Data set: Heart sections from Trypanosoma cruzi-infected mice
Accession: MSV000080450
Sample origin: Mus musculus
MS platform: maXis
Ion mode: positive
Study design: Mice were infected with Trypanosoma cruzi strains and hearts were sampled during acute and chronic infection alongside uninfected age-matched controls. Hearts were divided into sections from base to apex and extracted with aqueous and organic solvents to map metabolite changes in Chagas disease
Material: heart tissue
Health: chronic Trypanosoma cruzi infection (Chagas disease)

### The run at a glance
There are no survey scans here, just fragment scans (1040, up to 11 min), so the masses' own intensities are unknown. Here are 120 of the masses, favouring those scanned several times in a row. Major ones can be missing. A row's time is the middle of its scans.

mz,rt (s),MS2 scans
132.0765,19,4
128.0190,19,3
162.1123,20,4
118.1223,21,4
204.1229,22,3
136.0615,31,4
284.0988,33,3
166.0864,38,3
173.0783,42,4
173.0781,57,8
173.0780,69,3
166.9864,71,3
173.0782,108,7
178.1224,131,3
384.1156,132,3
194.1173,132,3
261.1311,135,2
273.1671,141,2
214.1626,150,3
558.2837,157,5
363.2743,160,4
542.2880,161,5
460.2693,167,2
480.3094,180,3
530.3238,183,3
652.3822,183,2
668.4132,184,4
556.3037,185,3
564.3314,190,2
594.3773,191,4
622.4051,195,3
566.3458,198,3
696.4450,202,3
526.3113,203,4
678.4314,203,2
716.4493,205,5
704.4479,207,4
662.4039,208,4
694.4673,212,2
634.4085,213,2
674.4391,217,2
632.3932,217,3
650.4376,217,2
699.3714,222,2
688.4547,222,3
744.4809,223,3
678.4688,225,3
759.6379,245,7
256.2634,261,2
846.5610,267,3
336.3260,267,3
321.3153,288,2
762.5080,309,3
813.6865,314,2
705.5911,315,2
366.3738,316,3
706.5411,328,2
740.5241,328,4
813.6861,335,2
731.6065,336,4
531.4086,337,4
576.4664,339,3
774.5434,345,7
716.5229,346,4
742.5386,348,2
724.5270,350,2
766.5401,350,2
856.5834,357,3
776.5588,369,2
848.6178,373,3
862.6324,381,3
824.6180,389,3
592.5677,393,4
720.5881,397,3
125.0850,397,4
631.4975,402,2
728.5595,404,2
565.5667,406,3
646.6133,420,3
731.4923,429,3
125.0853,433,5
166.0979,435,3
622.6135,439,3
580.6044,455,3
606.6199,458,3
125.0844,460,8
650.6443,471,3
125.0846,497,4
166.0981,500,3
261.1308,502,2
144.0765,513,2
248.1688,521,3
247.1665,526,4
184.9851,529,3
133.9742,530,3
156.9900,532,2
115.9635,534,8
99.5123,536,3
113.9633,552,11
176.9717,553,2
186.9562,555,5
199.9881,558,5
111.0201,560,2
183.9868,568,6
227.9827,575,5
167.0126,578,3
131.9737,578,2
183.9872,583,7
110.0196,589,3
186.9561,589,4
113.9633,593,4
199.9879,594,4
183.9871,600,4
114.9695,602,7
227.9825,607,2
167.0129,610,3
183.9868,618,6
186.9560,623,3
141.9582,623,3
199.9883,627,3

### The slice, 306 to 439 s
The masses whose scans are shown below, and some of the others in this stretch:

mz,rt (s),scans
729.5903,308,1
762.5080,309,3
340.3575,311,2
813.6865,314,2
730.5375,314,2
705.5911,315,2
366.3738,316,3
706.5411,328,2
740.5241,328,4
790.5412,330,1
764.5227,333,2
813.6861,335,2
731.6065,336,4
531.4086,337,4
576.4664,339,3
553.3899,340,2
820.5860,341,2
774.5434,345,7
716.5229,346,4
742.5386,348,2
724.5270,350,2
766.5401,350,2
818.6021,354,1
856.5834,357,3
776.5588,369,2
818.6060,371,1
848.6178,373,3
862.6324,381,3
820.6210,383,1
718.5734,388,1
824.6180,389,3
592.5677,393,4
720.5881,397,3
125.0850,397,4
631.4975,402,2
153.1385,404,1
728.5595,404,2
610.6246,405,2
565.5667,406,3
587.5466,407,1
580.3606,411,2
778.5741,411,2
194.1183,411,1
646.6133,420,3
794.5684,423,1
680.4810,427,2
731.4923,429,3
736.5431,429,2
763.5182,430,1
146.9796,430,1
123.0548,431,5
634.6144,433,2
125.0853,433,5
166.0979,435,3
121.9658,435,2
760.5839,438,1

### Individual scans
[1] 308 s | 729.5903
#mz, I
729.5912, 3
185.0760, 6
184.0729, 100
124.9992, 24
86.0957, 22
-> sphingomyelin; SM 36:2;O2; C41H81N2O6P; [M+H]+. Only the total of carbons and double bonds is known.
Peaks: 86.0957 C5H12N+; 729.5912 precursor

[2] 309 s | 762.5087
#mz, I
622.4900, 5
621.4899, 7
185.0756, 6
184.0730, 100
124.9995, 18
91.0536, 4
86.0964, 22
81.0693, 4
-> Ion formula C43H73NO8P+; adduct and structure open. A better scan would help confirm this.
Peaks: 86.0964 C5H12N+

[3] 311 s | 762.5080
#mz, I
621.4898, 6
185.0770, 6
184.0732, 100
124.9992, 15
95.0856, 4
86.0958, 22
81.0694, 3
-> Ion formula probably C41H74NNaO8P+.
Peaks: 86.0958 C5H12N+

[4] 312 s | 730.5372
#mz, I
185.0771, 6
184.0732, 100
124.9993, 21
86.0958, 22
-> Lipid: PC 32:2 (C40H76NO8P, [M+H]+).
Peaks: 86.0958 C5H12N+

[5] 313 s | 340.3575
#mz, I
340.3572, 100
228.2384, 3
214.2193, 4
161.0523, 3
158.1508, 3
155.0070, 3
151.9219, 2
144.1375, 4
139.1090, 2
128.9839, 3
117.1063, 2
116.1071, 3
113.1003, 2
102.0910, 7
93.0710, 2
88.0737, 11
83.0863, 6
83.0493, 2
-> C22H46NO+; most likely C22H45NO as [M+H]+. No structure assigned.

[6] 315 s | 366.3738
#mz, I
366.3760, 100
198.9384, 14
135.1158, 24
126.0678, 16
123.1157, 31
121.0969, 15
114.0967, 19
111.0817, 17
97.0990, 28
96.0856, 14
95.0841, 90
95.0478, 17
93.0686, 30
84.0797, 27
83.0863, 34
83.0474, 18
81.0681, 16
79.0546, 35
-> Low-mass fragments fit 135.1158 C10H15+, 123.1157 C9H15+, 84.0797 C5H10N+, 83.0863 C6H11+, 79.0546 C6H7+. Often a marker: 84.0797 (lysine or pipecolate immonium); isomers are possible. No confident formula. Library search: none.

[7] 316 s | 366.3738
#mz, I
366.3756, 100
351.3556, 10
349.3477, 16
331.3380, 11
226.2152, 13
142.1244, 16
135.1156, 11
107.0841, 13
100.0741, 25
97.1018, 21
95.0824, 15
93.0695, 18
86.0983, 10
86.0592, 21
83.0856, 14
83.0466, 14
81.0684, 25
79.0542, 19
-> Low-mass fragments fit 135.1156 C10H15+, 97.1018 C7H13+, 93.0695 C7H9+, 86.0592 C4H8NO+, 83.0856 C6H11+, 79.0542 C6H7+. No confident formula. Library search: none.

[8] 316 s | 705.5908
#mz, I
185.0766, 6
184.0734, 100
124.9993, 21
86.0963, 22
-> Lipid: SM 34:0;O2 (C39H81N2O6P, [M+H]+).
Peaks: 86.0963 C5H12N+

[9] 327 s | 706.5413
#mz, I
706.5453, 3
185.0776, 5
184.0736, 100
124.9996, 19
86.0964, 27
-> Level 3: PC 30:0 | C38H76NO8P | [M+H]+.
Peaks: 86.0964 C5H12N+

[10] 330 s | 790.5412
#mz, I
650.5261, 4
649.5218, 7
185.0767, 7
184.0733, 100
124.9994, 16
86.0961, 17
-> Ion formula C45H77NO8P+; adduct and structure open. Class: Glycerophospholipids.
Peaks: 86.0961 C5H12N+

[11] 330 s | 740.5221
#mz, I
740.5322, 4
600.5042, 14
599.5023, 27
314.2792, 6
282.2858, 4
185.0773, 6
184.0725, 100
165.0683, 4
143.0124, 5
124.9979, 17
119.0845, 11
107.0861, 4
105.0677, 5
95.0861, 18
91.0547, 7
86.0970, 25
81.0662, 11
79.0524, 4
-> Ion formula C41H75NO8P+; adduct and structure open. Class: Glycerophospholipids.
Peaks: 86.0970 C5H12N+; 91.0547 C7H7+; 95.0861 C7H11+; 107.0861 C8H11+; 119.0845 C9H11+; 165.0683 C13H9+; 599.5023 C39H67O4+

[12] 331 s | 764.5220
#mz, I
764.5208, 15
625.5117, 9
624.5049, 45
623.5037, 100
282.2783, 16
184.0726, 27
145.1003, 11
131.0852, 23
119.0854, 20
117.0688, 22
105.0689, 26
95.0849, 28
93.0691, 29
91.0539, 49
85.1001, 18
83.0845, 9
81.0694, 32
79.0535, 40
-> Ion formula C43H75NO8P+; adduct and structure open. Class: Glycerophospholipids.
Peaks: 79.0535 C6H7+; 81.0694 C6H9+; 83.0845 C6H11+; 85.1001 C6H13+; 91.0539 C7H7+; 93.0691 C7H9+; 95.0849 C7H11+; 105.0689 C8H9+; 117.0688 C9H9+; 119.0854 C9H11+; 131.0852 C10H11+; 145.1003 C11H13+; 282.2783 C18H36NO+; 623.5037 C41H67O4+; 764.5208 precursor

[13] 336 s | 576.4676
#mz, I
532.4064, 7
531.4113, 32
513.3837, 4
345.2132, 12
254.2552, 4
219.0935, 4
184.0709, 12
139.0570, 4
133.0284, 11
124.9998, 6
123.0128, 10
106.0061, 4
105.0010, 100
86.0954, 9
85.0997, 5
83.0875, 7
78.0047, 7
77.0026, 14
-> Ion formula probably C32H66NO5S+.
Peaks: 85.0997 C6H13+; 105.0010 C3H5O2S+; 133.0284 C8H5O2+; 139.0570 C8H11S+
Ranked candidates for C32H62O5S [M+NH4]+: CCCCCCCCCCCCCCOC(=O)CCS(=O)CCC(=O)OCCCCCCCCCCCC (in silico) 0.10; not listed 0.90

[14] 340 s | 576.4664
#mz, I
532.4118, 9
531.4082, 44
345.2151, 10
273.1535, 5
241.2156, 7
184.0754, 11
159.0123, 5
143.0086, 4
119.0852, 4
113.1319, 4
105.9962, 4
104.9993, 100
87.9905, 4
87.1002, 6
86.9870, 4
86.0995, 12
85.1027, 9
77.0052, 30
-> Ion formula probably C32H66NO5S+.
Peaks: 77.0052 C2H5OS+; 104.9993 C3H5O2S+; 113.1319 C8H17+; 119.0852 C9H11+; 241.2156 C15H29O2+; 531.4082 C30H59O5S+ loss of C2H7N
Ranked candidates for C32H62O5S [M+NH4]+: CCCCCCCCCCCCCCOC(=O)CCS(=O)CCC(=O)OCCCCCCCCCCCC (in silico) 0.10; not listed 0.90

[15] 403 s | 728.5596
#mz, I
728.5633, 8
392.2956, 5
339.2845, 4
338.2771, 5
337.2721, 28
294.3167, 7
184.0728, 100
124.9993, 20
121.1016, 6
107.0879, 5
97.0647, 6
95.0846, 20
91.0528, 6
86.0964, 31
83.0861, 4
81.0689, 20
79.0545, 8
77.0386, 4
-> Ion formula probably C41H79NO7P+.
Peaks: 79.0545 C6H7+; 81.0689 C6H9+; 83.0861 C6H11+; 86.0964 C5H12N+; 91.0528 C7H7+; 95.0846 C7H11+; 97.0647 C6H9O+; 121.1016 C9H13+; 337.2721 C21H37O3+; 392.2956 C27H38NO+; 728.5633 precursor

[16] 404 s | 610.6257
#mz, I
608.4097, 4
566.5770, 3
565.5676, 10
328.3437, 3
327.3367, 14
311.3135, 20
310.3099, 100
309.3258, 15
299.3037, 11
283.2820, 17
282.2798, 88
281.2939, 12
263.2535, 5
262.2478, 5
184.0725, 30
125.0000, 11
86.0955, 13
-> Low-mass fragments fit 86.0955 C5H12N+. Ranked ion formulas (unconfirmed): C38H80N3O2+, score 0.12. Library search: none.

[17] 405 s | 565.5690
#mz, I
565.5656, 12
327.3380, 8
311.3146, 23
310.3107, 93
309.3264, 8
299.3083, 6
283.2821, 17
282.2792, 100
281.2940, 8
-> [M+H]+ of C36H72N2O2; probably N-[2-(hexadecanoylamino)ethyl]octadecanamide, CCCCCCCCCCCCCCCCCC(=O)NCCNC(=O)CCCCCCCCCCCCCCC or a near isomer. Class: Fatty Acyls.
Peaks: 281.2940 C18H37N2+; 282.2792 C18H36NO+; 309.3264 C20H41N2+; 310.3107 C20H40NO+; 565.5656 precursor

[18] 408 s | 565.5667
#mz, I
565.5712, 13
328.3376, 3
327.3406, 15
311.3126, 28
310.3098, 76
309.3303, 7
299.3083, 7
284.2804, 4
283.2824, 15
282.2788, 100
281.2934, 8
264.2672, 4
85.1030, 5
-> [M+H]+ of C36H72N2O2; probably N-[2-(hexadecanoylamino)ethyl]octadecanamide, CCCCCCCCCCCCCCCCCC(=O)NCCNC(=O)CCCCCCCCCCCCCCC or a near isomer. Class: Fatty Acyls. A better scan would help confirm this.
Peaks: 281.2934 C18H37N2+; 282.2788 C18H36NO+; 310.3098 C20H40NO+

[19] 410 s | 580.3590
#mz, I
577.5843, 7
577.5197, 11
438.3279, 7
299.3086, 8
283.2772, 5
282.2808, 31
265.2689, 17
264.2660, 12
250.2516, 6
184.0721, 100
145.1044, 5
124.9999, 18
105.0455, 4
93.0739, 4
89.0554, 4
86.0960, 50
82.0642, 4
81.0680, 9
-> Likely the lipid PC 20:1;O (C28H54NO9P, [M+H]+).
Peaks: 86.0960 C5H12N+; 250.2516 C17H32N+; 264.2660 C18H34N+

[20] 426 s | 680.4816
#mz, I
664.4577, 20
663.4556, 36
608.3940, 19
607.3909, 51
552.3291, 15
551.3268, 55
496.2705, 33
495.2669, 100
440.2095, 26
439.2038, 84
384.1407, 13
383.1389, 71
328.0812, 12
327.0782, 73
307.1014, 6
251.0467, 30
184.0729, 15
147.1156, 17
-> Likely Tris(2,4-di-tert-butylphenyl)phosphate, CC(C)(C)c1ccc(OP(=O)(Oc2ccc(C(C)(C)C)cc2C(C)(C)C)Oc2ccc(C(C)(C)C)cc2C(C)(C)C)c(C(C)(C)C)c1 (C42H63O4P, [M+NH4]+). Class: Organic phosphoric acids and derivatives.
Peaks: 147.1156 C11H15+; 383.1389 C22H24O4P+; 439.2038 C26H32O4P+; 495.2669 C30H40O4P+; 551.3268 C34H48O4P+; 607.3909 C38H56O4P+ loss of C4H11N; 664.4577 C42H65O4P+•
Ranked candidates for C42H63O4P [M+NH4]+: Tris(2,4-di-tert-butylphenyl)phosphate, CC(C)(C)c1ccc(OP(=O)(Oc2ccc(C(C)(C)C)cc2C(C)(C)C)Oc2ccc(C(C)(C)C)cc2C(C)(C)C)c(C(C)(C)C)c1 0.71; not listed 0.29

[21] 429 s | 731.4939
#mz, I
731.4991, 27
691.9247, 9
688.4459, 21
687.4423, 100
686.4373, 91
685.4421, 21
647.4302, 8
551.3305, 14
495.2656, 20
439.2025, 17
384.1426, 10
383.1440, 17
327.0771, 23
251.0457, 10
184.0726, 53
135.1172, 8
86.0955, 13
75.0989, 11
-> Low-mass fragments fit 135.1172 C10H15+, 86.0955 C5H12N+. No confident formula. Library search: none.

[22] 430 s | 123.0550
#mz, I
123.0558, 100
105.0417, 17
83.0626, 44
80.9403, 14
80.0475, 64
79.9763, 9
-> Ion formula C6H7N2O+; adduct and structure open. A better scan would help confirm this.

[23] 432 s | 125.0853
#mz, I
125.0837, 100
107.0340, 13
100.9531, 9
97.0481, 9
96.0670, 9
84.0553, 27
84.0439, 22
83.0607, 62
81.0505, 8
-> No confident formula. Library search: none.

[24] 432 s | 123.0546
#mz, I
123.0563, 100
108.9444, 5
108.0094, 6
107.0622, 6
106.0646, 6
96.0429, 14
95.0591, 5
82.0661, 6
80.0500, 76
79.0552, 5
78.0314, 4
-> Neutral losses: HCN to 96.0429. Low-mass fragments fit 80.0500 C5H6N+. Ranked ion formulas (unconfirmed): C6H7N2O+, score 0.49. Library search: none.

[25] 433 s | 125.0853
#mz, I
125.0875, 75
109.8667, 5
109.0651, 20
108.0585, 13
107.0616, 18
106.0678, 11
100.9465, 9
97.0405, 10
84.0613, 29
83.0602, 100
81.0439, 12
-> Neutral losses: NH3 to 108.0585. Low-mass fragments fit 109.0651 C7H9O+. No confident formula. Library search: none.

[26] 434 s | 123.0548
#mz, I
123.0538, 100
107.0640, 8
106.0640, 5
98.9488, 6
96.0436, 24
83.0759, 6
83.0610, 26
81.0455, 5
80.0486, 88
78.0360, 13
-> Likely Nicotinamide, NC(=O)c1cccnc1 (C6H6N2O, [M+H]+). Class: Pyridines and derivatives.
Peaks: 80.0486 C5H6N+ loss of HNCO; 96.0436 C5H6NO+ loss of HCN; 123.0538 precursor
Ranked candidates for C6H6N2O [M+H]+: Nicotinamide, NC(=O)c1cccnc1 0.86; not listed 0.14

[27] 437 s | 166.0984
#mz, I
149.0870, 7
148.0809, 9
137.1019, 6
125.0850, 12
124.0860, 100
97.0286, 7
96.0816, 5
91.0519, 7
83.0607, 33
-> C8H12N3O+; most likely C8H11N3O as [M+H]+. No structure assigned. A better scan would help confirm this.
Peaks: 83.0607 C4H7N2+ loss of C4H5NO; 124.0860 C6H10N3+ loss of C2H2O
Ranked candidates for C8H11N3O [M+H]+: N-(2,5-dimethylpyrimidin-4-yl)acetamide, CC(=O)Nc1nc(C)ncc1C (in silico) 0.06; CC(=O)Nc1cnc(C)nc1C (in silico) 0.03; CC(=O)Nc1nc(C)cnc1C (in silico) 0.03; not listed 0.88

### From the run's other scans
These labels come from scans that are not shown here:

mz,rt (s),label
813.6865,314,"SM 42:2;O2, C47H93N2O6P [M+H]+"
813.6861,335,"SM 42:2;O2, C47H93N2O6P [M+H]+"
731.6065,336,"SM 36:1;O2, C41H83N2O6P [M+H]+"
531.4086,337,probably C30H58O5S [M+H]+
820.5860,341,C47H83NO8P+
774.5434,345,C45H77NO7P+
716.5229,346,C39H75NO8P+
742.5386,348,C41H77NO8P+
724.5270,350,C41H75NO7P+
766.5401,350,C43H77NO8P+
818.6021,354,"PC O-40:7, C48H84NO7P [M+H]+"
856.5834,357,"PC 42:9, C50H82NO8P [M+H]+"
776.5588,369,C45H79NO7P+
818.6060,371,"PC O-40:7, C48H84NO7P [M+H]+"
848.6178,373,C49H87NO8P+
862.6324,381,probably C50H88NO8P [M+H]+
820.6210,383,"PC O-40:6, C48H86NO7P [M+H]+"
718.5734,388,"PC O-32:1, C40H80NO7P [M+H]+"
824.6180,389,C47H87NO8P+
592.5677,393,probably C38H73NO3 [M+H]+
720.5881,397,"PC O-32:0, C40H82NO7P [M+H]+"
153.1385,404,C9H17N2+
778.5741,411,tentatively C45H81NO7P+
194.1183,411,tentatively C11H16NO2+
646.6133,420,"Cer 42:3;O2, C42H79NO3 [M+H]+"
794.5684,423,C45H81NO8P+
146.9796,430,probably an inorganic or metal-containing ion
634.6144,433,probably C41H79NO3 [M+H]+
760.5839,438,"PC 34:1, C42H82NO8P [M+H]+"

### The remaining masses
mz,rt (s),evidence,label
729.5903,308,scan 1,"SM 36:2;O2, C41H81N2O6P [M+H]+"
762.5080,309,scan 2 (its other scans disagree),probably C43H73NO8P+
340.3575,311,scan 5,probably C22H45NO [M+H]+
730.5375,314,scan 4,"PC 32:2, C40H76NO8P [M+H]+"
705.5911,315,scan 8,"SM 34:0;O2, C39H81N2O6P [M+H]+"
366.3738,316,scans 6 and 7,unlabelled
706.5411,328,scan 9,"PC 30:0, C38H76NO8P [M+H]+"
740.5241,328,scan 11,C41H75NO8P+
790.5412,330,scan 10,C45H77NO8P+
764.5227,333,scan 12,C43H75NO8P+
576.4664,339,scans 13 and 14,tentatively C32H66NO5S+
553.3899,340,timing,probably [M+Na]+ of the molecule that gives 531.4086 (C30H58O5S)
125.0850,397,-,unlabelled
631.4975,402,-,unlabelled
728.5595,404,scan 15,tentatively C41H79NO7P+
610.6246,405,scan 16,unlabelled
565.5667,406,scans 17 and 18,"likely N-[2-(hexadecanoylamino)ethyl]octadecanamide or an isomer, C36H72N2O2 [M+H]+, usually a lab contaminant"
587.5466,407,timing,"probably [M+Na]+ of the molecule that gives 565.5667 (likely N-[2-(hexadecanoylamino)ethyl]octadecanamide or an isomer), usually a lab contaminant"
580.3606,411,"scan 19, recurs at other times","likely PC 20:1;O, C28H54NO9P [M+H]+ (perhaps background, or a peak's tail)"
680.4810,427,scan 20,"likely Tris(2,4-di-tert-butylphenyl)phosphate, C42H63O4P [M+NH4]+, usually a lab contaminant"
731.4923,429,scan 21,unlabelled
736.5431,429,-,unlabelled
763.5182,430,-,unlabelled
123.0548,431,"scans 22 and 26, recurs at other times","likely Nicotinamide, C6H6N2O [M+H]+ (perhaps background, or a peak's tail)"
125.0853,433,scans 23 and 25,unlabelled
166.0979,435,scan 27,probably C8H11N3O [M+H]+
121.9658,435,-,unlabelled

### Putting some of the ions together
- At 337 s, 2 masses probably come from one molecule, C30H58O5S: 531.4086 [M+H]+ and 553.3899 [M+Na]+.
- At 406 s, 2 masses probably come from one molecule, likely N-[2-(hexadecanoylamino)ethyl]octadecanamide or an isomer (C36H72N2O2), usually a lab contaminant: 565.5667 [M+H]+ and 587.5466 [M+Na]+.